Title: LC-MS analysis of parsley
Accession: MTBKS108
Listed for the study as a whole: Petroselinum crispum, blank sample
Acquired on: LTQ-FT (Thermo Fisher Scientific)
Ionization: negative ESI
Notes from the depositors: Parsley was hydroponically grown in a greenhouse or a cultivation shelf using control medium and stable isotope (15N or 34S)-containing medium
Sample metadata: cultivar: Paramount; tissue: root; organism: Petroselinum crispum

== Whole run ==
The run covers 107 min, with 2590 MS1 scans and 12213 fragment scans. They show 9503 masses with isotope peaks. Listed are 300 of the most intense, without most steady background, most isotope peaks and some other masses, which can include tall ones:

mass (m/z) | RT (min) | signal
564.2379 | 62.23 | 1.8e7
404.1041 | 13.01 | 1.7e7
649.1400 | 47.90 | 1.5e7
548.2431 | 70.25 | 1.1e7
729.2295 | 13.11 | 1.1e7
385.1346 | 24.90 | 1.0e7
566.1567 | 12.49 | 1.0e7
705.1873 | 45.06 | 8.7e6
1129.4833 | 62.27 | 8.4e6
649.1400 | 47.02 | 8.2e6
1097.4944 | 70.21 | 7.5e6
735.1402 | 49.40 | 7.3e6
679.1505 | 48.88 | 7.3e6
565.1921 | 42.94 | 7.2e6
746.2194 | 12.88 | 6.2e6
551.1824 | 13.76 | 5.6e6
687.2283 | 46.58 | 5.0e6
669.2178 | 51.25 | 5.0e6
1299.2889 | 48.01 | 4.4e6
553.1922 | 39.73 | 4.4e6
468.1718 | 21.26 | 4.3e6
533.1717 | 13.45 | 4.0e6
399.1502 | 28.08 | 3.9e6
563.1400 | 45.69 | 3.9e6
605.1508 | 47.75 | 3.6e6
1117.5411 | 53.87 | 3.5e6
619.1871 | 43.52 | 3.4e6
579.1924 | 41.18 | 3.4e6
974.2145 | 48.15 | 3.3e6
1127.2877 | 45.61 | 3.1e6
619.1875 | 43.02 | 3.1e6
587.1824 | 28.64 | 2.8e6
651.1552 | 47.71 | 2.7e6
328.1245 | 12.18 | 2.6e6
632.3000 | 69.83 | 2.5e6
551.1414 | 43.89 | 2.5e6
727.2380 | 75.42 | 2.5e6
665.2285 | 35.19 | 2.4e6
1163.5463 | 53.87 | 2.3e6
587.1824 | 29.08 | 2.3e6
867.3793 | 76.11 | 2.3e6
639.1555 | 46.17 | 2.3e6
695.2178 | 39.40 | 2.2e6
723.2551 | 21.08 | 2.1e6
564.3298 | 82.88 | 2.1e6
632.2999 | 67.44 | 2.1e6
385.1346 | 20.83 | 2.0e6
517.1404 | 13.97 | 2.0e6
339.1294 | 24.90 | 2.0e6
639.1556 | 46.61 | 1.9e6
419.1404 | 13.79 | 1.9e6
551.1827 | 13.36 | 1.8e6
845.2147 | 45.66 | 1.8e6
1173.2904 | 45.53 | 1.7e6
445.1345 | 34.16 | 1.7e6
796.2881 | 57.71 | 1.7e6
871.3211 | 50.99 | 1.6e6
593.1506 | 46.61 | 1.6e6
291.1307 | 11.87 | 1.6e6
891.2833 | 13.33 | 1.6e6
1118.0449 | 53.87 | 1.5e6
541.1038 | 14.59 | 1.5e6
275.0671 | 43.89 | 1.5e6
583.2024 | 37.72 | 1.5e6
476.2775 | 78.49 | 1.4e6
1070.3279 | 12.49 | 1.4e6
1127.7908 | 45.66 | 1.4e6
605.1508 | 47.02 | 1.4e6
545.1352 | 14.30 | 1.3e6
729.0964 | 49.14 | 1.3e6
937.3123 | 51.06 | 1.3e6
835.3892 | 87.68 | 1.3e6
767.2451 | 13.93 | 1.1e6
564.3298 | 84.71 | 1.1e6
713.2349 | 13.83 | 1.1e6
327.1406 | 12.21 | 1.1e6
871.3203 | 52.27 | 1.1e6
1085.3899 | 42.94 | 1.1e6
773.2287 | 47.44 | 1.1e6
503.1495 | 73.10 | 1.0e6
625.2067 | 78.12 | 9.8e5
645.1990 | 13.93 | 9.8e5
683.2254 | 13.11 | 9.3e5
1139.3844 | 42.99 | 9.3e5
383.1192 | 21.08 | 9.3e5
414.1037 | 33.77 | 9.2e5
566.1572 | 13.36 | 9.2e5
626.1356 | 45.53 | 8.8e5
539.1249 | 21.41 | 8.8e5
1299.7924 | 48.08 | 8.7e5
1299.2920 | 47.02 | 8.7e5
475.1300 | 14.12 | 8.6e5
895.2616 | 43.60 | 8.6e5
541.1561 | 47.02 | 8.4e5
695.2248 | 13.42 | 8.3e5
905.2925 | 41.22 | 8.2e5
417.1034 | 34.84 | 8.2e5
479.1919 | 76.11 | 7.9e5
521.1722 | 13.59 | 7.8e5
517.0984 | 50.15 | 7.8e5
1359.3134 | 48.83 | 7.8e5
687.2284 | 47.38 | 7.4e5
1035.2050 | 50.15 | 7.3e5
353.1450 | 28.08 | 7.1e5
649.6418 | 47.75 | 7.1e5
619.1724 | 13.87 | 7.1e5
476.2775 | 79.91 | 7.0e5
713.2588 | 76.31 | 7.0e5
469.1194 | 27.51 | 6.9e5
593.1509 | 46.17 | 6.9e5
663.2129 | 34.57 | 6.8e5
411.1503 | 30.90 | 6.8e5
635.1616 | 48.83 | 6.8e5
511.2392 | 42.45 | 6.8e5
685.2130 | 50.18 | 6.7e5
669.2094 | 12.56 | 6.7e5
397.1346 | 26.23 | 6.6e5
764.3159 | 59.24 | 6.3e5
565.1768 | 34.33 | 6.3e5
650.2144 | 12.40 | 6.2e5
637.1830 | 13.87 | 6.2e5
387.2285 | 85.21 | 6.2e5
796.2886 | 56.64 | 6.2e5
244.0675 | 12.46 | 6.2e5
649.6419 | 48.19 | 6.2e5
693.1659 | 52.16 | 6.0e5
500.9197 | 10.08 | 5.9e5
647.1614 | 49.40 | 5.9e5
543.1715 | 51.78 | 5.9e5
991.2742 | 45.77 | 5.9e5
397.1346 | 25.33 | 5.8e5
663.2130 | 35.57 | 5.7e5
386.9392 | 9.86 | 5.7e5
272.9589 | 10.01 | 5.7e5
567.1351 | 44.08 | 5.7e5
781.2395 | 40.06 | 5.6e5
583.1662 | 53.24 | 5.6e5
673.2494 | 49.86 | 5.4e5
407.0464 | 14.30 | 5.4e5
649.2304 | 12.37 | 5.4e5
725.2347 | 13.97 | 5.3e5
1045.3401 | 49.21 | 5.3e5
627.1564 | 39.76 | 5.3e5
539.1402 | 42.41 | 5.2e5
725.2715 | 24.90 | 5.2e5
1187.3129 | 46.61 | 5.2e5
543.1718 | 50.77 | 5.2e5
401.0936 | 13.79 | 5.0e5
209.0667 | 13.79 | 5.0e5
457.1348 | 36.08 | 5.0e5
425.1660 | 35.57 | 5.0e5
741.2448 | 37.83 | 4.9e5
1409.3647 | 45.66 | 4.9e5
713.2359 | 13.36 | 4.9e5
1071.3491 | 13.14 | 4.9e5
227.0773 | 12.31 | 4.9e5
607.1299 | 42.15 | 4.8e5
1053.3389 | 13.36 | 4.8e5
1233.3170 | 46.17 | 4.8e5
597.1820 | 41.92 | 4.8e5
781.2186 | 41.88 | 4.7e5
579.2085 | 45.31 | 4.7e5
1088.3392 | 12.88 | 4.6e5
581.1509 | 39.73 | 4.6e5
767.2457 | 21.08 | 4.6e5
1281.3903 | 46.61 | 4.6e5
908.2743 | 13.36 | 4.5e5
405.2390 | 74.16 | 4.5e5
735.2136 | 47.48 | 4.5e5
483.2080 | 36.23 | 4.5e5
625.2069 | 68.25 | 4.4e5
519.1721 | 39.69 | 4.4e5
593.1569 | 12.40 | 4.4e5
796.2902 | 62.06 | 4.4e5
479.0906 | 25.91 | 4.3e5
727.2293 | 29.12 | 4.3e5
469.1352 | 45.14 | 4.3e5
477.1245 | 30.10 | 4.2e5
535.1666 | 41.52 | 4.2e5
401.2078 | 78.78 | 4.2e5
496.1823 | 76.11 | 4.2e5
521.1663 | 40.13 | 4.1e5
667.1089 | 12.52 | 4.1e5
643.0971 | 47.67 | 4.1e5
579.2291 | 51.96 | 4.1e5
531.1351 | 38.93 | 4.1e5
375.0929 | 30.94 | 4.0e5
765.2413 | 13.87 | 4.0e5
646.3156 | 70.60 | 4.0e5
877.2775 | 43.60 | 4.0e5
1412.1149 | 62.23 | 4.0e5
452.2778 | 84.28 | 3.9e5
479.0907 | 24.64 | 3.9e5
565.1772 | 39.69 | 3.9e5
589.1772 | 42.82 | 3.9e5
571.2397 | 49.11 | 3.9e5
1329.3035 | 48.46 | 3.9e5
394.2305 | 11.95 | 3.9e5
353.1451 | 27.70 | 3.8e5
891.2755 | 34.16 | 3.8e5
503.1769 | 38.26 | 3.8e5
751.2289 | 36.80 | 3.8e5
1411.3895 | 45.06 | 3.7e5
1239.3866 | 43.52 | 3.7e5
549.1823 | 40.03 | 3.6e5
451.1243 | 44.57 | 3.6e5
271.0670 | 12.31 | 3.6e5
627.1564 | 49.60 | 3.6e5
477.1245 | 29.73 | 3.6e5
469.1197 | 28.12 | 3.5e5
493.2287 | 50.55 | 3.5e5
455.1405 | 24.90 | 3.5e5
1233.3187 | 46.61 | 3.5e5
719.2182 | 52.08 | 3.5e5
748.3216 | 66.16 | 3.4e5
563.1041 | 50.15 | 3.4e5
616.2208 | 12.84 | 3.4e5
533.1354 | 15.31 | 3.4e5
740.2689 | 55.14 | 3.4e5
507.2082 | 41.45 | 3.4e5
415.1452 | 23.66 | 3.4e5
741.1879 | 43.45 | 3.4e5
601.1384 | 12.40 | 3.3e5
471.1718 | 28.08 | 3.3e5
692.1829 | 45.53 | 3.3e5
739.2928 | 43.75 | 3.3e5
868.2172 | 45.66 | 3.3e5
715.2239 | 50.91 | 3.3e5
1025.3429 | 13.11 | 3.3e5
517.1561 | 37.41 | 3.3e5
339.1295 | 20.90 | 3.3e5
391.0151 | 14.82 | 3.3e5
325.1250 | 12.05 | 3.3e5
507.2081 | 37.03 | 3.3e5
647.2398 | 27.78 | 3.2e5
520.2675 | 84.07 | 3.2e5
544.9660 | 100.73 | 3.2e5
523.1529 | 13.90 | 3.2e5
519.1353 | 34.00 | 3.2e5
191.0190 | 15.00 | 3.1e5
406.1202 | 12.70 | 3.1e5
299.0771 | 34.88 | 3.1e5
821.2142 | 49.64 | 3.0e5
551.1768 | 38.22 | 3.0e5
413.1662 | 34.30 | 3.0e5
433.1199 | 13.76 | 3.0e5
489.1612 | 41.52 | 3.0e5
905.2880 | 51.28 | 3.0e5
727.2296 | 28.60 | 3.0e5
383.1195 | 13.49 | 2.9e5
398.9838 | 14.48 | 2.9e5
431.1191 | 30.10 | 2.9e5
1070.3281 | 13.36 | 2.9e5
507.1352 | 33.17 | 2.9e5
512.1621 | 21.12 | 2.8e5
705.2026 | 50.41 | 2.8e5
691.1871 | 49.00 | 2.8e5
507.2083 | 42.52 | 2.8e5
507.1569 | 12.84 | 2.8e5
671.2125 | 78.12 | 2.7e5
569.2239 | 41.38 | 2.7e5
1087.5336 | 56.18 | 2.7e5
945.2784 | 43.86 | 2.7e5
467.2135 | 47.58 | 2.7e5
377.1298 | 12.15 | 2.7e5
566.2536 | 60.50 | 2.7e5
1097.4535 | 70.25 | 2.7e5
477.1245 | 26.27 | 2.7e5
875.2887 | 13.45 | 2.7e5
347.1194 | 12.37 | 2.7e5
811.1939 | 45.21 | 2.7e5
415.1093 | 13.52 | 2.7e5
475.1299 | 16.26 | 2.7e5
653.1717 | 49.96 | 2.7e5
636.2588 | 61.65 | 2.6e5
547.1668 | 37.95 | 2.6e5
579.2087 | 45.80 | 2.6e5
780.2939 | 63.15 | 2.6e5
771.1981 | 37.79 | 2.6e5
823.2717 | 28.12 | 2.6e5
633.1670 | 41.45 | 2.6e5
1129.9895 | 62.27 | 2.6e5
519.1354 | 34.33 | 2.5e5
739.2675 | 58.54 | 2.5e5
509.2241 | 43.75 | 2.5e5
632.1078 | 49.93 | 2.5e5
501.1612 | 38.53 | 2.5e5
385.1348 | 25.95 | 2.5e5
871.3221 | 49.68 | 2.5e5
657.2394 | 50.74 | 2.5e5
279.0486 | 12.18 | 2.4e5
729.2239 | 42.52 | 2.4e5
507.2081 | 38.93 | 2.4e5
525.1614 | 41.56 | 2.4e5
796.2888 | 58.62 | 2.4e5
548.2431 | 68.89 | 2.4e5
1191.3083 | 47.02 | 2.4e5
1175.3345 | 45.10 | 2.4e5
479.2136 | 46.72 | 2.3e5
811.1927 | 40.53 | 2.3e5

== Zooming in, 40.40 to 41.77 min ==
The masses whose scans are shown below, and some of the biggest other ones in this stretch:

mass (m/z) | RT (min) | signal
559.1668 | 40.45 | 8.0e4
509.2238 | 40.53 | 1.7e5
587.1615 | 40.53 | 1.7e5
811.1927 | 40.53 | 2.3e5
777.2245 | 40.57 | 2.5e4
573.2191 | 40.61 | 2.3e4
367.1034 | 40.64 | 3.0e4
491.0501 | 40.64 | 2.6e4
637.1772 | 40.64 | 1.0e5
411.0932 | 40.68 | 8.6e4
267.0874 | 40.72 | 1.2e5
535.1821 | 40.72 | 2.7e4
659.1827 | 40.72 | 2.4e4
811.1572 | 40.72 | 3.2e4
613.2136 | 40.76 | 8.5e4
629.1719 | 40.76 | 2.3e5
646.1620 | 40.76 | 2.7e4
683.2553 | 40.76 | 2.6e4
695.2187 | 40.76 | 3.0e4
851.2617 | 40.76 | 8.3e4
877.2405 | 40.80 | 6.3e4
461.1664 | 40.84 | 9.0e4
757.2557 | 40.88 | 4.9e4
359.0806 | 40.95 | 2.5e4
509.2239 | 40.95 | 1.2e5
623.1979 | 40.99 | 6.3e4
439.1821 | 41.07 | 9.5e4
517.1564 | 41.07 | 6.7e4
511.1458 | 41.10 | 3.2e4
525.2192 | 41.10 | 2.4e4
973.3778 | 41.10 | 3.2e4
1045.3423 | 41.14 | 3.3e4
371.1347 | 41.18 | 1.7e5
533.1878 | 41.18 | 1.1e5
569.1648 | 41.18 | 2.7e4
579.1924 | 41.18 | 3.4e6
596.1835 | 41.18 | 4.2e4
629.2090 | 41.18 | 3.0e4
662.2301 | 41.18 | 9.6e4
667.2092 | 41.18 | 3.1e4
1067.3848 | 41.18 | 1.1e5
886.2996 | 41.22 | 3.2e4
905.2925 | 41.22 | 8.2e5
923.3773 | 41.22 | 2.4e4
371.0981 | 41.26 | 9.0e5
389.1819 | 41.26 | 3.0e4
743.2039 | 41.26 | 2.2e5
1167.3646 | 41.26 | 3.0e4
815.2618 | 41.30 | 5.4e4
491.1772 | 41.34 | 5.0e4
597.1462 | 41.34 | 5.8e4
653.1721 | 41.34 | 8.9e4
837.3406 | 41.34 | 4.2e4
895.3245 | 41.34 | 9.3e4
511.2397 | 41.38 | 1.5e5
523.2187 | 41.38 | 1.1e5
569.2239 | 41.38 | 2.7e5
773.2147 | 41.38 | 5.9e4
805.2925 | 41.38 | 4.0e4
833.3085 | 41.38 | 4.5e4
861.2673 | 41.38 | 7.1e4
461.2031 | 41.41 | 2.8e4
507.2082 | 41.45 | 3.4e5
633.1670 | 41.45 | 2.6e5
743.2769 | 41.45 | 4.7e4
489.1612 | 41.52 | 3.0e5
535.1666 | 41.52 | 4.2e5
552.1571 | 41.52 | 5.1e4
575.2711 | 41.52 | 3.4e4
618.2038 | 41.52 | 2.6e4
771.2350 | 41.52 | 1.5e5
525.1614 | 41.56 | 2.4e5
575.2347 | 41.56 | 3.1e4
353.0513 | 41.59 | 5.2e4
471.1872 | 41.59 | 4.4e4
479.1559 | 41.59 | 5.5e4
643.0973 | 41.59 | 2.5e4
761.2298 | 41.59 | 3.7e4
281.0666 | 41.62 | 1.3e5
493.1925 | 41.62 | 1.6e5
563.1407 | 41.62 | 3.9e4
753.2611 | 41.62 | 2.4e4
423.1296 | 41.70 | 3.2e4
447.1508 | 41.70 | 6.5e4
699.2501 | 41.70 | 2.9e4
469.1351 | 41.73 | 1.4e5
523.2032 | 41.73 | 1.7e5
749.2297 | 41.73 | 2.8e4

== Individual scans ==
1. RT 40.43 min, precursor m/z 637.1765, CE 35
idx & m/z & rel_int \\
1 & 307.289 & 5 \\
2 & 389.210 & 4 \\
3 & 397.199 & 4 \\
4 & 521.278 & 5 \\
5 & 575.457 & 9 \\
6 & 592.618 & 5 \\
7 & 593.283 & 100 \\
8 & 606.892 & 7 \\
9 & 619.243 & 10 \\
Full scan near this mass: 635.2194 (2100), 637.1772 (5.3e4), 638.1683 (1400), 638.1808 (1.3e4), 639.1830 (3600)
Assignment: Tentative composition C29H33O16-. Much of the strong signal is not assigned to this ion.

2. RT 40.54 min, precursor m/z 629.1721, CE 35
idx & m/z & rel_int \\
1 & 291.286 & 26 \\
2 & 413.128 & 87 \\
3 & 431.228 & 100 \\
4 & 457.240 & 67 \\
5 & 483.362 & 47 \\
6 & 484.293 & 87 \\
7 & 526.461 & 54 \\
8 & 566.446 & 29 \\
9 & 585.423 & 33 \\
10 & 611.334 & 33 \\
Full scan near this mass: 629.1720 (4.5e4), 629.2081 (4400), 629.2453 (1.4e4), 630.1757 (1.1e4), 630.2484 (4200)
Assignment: Tentative composition C27H33O17-. This ion alone may not settle the call. Much of the strong signal is not assigned to this ion.

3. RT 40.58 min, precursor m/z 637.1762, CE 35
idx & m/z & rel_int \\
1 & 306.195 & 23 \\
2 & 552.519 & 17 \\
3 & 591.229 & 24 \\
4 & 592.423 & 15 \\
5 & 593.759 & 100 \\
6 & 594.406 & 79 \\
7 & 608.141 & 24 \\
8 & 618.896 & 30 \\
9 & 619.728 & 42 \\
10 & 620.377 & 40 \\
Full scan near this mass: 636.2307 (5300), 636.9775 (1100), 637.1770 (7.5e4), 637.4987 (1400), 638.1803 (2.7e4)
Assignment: Tentative composition C29H33O16-. Much of the strong signal is not assigned to this ion.

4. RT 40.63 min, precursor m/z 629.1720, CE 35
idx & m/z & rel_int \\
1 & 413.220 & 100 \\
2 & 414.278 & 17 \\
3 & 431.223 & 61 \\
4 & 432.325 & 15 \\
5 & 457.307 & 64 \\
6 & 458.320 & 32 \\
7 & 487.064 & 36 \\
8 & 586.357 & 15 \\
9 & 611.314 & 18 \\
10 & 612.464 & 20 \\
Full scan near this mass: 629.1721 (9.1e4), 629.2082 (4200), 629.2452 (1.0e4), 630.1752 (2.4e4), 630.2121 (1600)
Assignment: Tentative composition C27H33O17-. This ion alone may not settle the call. Much of the strong signal is not assigned to this ion.

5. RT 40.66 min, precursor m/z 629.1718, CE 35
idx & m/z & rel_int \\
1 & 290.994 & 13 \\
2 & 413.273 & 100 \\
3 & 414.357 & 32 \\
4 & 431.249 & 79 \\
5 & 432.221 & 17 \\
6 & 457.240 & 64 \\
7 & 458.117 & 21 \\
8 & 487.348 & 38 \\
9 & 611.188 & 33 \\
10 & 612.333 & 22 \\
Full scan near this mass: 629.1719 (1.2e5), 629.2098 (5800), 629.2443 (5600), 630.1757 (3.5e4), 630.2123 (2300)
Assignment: Tentative composition C27H33O17-. This ion alone may not settle the call. Much of the strong signal is not assigned to this ion.

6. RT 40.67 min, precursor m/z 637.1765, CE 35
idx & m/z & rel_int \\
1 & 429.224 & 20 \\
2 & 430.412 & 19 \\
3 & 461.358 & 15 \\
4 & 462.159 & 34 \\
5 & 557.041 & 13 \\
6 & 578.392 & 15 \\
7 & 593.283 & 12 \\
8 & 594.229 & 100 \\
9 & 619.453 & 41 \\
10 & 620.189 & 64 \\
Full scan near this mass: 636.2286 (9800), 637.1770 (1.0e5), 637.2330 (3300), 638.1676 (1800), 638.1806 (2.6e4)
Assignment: Tentative composition C29H33O16-. Much of the strong signal is not assigned to this ion.

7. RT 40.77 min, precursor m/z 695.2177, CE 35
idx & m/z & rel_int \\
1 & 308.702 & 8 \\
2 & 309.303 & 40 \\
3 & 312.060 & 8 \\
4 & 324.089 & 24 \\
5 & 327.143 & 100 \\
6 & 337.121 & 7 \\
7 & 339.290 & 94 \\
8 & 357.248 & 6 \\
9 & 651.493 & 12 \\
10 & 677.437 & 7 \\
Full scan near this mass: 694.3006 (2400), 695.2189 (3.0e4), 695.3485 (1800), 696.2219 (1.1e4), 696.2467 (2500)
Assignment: Ranked ion formulas (unconfirmed): C26H40N4O16P-, score 0.08.

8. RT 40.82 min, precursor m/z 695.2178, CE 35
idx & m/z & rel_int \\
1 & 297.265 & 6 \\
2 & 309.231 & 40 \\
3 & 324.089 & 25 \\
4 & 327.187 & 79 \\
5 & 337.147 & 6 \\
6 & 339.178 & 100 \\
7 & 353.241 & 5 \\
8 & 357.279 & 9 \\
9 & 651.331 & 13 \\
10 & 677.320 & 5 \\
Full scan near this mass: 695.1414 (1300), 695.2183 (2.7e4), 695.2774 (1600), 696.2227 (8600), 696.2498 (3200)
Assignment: Ranked ion formulas (unconfirmed): C26H40N4O16P-, score 0.11.

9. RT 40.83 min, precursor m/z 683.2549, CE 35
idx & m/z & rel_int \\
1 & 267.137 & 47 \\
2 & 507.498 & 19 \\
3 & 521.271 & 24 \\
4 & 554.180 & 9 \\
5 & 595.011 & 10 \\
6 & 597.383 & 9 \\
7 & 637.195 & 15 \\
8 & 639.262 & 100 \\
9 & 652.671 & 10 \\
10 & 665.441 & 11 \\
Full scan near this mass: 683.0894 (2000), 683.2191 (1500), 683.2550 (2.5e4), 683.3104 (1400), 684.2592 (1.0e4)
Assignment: Tentative composition C32H43O16-.

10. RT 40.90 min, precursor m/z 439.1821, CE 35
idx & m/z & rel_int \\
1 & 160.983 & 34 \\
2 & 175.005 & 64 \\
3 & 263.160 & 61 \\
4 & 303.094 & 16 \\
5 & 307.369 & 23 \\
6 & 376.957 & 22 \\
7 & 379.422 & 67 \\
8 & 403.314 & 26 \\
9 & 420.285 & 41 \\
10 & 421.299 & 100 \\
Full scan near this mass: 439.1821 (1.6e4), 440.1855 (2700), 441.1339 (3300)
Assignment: Tentative composition C18H31O12-. A better scan would help confirm this. Much of the strong signal is not assigned to this ion.

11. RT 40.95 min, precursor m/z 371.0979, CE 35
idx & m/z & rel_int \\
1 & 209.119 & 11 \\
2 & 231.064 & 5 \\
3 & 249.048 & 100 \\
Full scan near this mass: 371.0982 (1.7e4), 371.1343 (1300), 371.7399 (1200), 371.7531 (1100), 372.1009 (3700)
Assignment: Tentative composition C16H19O10-. A better scan would help confirm this. Much of the strong signal is not assigned to this ion.

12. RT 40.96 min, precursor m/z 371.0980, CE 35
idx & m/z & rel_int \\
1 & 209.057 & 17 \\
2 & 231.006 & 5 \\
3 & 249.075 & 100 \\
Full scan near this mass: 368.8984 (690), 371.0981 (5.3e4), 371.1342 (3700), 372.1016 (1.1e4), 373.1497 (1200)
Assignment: Tentative composition C16H19O10-. A better scan would help confirm this.

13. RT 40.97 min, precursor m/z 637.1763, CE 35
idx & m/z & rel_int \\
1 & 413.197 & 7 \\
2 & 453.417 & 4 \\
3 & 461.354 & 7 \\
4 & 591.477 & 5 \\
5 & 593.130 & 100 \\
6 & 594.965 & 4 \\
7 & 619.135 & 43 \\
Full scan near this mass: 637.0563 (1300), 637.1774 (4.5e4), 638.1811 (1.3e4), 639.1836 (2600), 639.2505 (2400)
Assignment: Tentative composition C29H33O16-. A better scan would help confirm this. Much of the strong signal is not assigned to this ion.

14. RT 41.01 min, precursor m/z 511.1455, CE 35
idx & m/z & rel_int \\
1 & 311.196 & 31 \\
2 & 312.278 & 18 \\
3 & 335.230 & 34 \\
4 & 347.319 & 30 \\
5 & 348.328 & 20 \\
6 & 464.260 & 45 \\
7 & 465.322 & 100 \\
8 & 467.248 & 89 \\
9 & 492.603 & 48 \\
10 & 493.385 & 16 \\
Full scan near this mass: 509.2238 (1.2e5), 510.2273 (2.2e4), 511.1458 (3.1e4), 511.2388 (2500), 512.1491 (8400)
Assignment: Tentative composition C23H27O13-. Much of the strong signal is not assigned to this ion.

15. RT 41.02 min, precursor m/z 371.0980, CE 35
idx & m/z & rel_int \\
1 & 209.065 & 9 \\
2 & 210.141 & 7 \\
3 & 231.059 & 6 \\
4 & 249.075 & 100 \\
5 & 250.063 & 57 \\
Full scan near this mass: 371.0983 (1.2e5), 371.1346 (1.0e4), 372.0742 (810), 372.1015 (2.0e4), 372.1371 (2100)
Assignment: Tentative composition C16H19O10-. A better scan would help confirm this.

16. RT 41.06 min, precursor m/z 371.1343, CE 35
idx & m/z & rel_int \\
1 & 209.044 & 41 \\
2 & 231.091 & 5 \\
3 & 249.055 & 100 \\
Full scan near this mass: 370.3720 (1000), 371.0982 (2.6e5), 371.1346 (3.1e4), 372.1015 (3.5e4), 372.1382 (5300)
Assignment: Tentative composition C17H23O9-. A better scan would help confirm this. Much of the strong signal is not assigned to this ion. The spectrum may be mixed.

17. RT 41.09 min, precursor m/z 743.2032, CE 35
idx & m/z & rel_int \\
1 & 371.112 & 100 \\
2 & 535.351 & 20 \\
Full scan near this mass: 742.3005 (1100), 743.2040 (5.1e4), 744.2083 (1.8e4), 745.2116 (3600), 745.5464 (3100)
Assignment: Tentative composition C32H39O20-. Estimated probability 0.69.
Fragment ions:
m/z 371.112 C20H19O7-

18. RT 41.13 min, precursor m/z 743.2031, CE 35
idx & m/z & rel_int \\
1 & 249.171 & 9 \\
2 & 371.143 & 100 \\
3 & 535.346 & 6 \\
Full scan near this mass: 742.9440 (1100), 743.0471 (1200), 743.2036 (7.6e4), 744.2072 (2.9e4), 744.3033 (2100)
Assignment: Tentative composition C32H39O20-. Estimated probability 0.54.
Fragment ions:
m/z 249.171 C12H25O5-
m/z 371.143 C28H19O-

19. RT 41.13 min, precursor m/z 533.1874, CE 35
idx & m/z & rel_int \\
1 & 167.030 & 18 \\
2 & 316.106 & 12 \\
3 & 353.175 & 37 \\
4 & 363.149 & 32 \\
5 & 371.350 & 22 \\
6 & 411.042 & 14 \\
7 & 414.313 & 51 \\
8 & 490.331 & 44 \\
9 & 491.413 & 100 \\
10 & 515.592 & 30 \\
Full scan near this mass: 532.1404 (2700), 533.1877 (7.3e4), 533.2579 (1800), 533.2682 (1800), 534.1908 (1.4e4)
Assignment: Tentative composition C23H33O14-. This ion alone may not settle the call. Much of the strong signal is not assigned to this ion.

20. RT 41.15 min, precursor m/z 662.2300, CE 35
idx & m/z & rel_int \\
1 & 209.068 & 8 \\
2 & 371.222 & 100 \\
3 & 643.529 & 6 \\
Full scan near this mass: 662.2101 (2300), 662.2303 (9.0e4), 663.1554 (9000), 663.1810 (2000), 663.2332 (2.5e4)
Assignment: Ranked ion formulas (unconfirmed): C36H35F3N3O4S-, score 0.38.

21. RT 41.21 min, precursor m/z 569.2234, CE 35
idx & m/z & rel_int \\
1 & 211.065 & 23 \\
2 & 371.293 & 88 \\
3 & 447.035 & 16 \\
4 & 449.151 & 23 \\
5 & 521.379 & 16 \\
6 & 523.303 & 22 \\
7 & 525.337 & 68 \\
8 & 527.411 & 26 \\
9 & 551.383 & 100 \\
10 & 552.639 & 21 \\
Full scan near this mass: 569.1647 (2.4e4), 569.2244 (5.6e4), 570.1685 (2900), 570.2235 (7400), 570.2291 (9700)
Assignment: Tentative composition C27H37O13-. A better scan would help confirm this. Much of the strong signal is not assigned to this ion.

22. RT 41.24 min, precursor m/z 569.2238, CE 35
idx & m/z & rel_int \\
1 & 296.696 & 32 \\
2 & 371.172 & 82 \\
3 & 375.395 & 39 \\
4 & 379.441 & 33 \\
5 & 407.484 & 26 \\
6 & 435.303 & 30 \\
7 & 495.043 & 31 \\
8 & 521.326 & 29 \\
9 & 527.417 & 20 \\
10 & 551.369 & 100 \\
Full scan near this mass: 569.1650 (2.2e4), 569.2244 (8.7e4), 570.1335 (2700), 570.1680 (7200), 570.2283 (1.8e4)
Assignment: Tentative composition C27H37O13-. A better scan would help confirm this. Much of the strong signal is not assigned to this ion.

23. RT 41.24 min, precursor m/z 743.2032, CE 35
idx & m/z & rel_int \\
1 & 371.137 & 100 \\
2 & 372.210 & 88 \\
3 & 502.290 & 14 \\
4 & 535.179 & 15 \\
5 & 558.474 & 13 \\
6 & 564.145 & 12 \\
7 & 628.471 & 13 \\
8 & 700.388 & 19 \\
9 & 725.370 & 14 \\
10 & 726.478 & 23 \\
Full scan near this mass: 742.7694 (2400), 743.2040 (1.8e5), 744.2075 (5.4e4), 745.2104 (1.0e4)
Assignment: Tentative composition C32H39O20-. Estimated probability 0.81.
Fragment ions:
m/z 371.137 C17H23O9-
m/z 372.210 C26H28O2-•

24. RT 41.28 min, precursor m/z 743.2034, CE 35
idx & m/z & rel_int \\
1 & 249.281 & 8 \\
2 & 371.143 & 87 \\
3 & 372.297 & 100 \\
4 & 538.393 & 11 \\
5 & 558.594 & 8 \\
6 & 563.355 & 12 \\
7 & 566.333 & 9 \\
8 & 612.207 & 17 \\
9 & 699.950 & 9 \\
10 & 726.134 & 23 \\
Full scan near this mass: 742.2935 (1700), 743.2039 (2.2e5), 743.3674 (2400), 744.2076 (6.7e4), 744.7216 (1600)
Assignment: Tentative composition C32H39O20-. Much of the strong signal is not assigned to this ion.

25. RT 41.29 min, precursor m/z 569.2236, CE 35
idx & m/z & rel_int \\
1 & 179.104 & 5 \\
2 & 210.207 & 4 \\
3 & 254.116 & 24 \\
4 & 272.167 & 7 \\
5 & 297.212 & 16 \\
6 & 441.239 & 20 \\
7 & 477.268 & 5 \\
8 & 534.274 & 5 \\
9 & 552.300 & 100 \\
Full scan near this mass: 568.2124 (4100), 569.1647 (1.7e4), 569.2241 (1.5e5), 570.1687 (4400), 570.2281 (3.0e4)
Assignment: Tentative composition C27H37O13-. A better scan would help confirm this. Much of the strong signal is not assigned to this ion.

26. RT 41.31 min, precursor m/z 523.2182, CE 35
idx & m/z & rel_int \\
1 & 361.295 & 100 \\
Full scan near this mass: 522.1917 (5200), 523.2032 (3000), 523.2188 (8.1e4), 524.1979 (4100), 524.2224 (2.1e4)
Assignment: Tentative composition C26H35O11-. This ion alone may not settle the call. Much of the strong signal is not assigned to this ion.

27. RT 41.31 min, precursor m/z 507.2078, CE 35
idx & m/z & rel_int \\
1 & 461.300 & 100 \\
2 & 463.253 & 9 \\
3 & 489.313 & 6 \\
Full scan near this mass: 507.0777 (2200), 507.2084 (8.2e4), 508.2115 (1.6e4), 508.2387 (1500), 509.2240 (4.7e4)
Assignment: Tentative composition C22H35O13-. A better scan would help confirm this. Much of the strong signal is not assigned to this ion.

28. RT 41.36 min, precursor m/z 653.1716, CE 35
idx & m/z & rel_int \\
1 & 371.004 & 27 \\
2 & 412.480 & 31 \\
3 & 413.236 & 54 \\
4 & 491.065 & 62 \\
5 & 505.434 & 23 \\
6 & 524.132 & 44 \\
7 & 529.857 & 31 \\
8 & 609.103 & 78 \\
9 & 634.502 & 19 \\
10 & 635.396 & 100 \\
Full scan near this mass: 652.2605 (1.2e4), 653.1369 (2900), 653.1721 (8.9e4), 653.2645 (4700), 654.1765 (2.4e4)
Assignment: Tentative composition C29H33O17-. A better scan would help confirm this. Much of the strong signal is not assigned to this ion.

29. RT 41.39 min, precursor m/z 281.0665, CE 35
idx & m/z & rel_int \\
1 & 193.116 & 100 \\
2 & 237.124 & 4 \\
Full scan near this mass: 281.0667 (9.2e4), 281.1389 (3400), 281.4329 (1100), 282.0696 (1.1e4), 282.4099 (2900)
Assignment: Tentative composition C13H13O7-. A better scan would help confirm this. Much of the strong signal is not assigned to this ion.

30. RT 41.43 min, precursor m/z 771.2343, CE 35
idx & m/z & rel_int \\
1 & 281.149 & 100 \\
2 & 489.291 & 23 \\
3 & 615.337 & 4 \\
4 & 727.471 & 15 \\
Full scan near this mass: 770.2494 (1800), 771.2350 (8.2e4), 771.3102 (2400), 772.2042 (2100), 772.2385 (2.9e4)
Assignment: Tentative composition C34H43O20-. A better scan would help confirm this. Much of the strong signal is not assigned to this ion.

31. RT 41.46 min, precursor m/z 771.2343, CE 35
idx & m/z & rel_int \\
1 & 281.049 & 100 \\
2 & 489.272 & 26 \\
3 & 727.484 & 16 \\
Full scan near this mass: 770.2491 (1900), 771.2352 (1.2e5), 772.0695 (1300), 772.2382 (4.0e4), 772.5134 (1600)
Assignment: Tentative composition C34H43O20-. A better scan would help confirm this.

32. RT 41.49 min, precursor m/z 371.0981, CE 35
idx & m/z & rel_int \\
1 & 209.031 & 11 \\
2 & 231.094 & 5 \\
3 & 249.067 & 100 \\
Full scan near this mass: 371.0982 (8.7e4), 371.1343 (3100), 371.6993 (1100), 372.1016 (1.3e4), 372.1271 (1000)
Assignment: Ion formula C16H19O10-; adduct and structure open. A better scan would help confirm this. Much of the strong signal is not assigned to this ion.

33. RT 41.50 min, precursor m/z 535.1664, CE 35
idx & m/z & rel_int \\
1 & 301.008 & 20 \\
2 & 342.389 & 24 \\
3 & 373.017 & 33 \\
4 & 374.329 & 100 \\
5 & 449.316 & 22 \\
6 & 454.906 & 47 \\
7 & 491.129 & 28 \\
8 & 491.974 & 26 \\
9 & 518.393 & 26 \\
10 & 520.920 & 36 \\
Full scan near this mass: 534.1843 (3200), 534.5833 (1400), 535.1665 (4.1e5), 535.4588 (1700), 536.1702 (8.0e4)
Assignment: Tentative composition C22H31O15-. This ion alone may not settle the call. Much of the strong signal is not assigned to this ion.

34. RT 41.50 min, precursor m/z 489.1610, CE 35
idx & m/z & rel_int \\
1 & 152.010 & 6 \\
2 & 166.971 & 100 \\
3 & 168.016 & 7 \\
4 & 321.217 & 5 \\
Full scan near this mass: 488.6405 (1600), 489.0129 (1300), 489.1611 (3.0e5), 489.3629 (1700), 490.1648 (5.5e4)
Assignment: Appears at about the same time as scan 33, and the two masses fit one molecule, C21H30O13, as [M+HCOO]- there and [M-H]- here. That would make the ion C21H29O13-.

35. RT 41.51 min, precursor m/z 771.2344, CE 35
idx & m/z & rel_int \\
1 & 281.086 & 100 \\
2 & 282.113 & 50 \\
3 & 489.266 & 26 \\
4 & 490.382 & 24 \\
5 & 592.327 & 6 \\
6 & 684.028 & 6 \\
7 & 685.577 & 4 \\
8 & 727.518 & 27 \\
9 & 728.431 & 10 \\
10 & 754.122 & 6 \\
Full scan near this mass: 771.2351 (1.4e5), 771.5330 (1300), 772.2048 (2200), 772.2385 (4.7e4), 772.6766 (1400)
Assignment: Tentative composition C34H43O20-. A better scan would help confirm this.

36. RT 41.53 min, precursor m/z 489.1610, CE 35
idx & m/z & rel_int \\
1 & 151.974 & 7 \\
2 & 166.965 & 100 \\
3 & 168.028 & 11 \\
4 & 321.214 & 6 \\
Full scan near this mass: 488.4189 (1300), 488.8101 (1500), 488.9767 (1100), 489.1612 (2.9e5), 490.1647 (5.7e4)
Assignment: Appears at about the same time as scan 33, and the two masses fit one molecule, C21H30O13, as [M+HCOO]- there and [M-H]- here. That would make the ion C21H29O13-.

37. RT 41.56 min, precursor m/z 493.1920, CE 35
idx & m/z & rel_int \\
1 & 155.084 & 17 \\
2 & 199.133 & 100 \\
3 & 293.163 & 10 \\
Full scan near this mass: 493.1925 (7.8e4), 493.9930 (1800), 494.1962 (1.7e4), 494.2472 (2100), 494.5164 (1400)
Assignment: Tentative composition C21H33O13-. Estimated probability 0.53.
Fragment ions:
m/z 199.133 C11H19O3-

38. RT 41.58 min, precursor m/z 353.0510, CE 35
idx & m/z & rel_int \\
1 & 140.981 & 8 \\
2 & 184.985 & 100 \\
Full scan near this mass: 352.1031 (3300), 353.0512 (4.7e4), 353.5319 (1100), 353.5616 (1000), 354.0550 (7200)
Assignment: Likely inorganic or metal-containing ion. Estimated probability 0.65.

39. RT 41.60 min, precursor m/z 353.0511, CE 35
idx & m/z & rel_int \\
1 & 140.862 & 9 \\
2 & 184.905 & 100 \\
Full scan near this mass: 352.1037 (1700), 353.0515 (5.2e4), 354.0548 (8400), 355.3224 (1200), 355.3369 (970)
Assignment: Likely inorganic or metal-containing ion. Estimated probability 0.65.

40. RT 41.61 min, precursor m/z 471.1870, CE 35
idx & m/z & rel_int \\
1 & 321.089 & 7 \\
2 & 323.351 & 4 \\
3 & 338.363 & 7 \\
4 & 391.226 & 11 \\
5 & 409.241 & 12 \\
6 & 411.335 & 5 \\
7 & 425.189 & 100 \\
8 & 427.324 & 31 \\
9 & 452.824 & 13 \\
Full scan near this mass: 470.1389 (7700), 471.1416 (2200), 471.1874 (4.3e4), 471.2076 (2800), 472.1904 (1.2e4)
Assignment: Tentative composition C22H31O11-. Much of the strong signal is not assigned to this ion.

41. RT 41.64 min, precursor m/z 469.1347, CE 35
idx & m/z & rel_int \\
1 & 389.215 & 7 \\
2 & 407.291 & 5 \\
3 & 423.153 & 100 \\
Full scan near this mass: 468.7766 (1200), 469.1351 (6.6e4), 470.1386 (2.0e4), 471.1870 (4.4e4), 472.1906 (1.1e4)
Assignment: Tentative composition C21H25O12-. A better scan would help confirm this. Much of the strong signal is not assigned to this ion.

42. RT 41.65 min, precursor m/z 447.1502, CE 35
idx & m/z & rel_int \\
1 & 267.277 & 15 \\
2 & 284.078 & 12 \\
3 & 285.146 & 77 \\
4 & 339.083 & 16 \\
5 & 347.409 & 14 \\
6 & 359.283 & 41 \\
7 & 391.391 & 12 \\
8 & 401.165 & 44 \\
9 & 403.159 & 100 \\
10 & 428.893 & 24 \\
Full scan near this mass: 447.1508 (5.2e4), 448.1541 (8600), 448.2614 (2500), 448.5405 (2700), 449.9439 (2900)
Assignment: Tentative composition C19H27O12-. Much of the strong signal is not assigned to this ion.

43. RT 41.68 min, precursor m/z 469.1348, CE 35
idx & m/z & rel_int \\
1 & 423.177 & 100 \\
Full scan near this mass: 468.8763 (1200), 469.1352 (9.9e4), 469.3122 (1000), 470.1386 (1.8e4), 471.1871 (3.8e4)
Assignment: Tentative composition C21H25O12-. A better scan would help confirm this. Much of the strong signal is not assigned to this ion.

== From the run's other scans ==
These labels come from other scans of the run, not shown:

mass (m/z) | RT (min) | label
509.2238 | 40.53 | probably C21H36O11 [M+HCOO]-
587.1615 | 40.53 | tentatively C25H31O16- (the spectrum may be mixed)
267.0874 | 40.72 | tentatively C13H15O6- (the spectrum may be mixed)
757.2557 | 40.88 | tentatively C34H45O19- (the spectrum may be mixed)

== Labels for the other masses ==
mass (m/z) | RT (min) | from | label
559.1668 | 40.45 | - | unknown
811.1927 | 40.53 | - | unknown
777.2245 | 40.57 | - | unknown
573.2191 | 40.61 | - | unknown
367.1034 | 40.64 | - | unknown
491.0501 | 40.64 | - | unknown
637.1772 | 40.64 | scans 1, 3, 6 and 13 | tentatively C29H33O16- (the spectrum may be mixed)
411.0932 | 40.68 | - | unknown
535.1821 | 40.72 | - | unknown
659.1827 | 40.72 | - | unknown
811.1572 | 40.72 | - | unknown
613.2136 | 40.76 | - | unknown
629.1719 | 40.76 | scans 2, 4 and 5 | tentatively C27H33O17- (the spectrum may be mixed)
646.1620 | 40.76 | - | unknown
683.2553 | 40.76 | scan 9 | tentatively C32H43O16-
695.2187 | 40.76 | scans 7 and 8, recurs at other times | unknown (perhaps background, or a peak's tail)
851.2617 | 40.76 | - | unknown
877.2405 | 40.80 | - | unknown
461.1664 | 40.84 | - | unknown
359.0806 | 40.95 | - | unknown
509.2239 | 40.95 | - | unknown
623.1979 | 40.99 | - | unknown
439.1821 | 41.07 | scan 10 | tentatively C18H31O12- (the spectrum may be mixed)
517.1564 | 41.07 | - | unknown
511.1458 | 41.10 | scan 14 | tentatively C23H27O13- (the spectrum may be mixed)
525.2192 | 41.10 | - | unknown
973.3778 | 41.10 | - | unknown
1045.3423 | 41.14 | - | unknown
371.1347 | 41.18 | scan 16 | tentatively C17H23O9- (the spectrum may be mixed)
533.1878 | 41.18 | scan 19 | tentatively C23H33O14- (the spectrum may be mixed), which with 579.1924, 569.1648, 596.1835 and 1067.3848 fits [M-H]- of C23H34O14
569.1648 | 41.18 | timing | probably [M+Cl]- of the molecule that gives 533.1878 (tentatively C23H34O14)
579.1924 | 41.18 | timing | probably [M+HCOO]- of the molecule that gives 533.1878 (tentatively C23H34O14)
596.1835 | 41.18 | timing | probably [M+NO3]- of the molecule that gives 533.1878 (tentatively C23H34O14)
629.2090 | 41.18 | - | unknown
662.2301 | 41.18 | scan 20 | unknown
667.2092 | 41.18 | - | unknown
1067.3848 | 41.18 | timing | probably [2M-H]- of the molecule that gives 533.1878 (tentatively C23H34O14)
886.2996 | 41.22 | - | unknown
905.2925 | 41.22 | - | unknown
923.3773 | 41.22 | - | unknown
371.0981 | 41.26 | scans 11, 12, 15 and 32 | tentatively C16H19O10- (the spectrum may be mixed)
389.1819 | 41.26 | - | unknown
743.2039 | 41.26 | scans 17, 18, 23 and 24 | tentatively C32H39O20-
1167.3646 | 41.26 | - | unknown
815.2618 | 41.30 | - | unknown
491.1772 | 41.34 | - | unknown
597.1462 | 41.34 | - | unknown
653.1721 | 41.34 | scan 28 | tentatively C29H33O17- (the spectrum may be mixed)
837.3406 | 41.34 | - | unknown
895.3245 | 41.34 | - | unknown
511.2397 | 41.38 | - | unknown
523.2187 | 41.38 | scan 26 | tentatively C26H35O11- (the spectrum may be mixed)
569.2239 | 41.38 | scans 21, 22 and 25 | tentatively C27H37O13- (the spectrum may be mixed)
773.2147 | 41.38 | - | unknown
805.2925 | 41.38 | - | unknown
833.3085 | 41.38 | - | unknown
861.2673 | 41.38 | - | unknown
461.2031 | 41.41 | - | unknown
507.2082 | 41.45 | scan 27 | tentatively C22H35O13- (the spectrum may be mixed)
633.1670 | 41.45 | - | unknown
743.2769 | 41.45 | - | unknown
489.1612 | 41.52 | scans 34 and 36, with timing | probably [M-H]- of the molecule that gives 535.1666 (tentatively C21H30O13)
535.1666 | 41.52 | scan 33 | tentatively C22H31O15- (the spectrum may be mixed), which with 489.1612 and 552.1571 fits [M+HCOO]- of C21H30O13
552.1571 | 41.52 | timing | probably [M+NO3]- of the molecule that gives 535.1666 (tentatively C21H30O13)
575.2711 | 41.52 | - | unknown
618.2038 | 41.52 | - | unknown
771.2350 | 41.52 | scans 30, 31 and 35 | tentatively C34H43O20- (the spectrum may be mixed)
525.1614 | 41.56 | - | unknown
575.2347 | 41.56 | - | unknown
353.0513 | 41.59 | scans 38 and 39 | probably an inorganic or metal-containing ion
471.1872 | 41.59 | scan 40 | tentatively C22H31O11- (the spectrum may be mixed)
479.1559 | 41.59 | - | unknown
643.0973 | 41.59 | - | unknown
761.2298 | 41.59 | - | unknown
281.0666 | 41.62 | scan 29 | tentatively C13H13O7- (the spectrum may be mixed)
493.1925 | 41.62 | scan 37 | tentatively C21H33O13-
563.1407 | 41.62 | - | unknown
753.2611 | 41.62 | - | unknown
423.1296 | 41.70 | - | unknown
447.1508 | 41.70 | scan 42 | tentatively C19H27O12- (the spectrum may be mixed)
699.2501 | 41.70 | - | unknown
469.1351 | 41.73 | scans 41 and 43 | tentatively C21H25O12- (the spectrum may be mixed)
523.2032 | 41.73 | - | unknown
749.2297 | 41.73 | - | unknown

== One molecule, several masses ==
- At 41.18 min, 5 masses probably come from one molecule, C23H34O14: 533.1878 [M-H]-, 579.1924 [M+HCOO]-, 569.1648 [M+Cl]-, 596.1835 [M+NO3]- and 1067.3848 [2M-H]-.
- At 41.52 min, 3 masses probably come from one molecule, C21H30O13: 535.1666 [M+HCOO]-, 489.1612 [M-H]- and 552.1571 [M+NO3]-.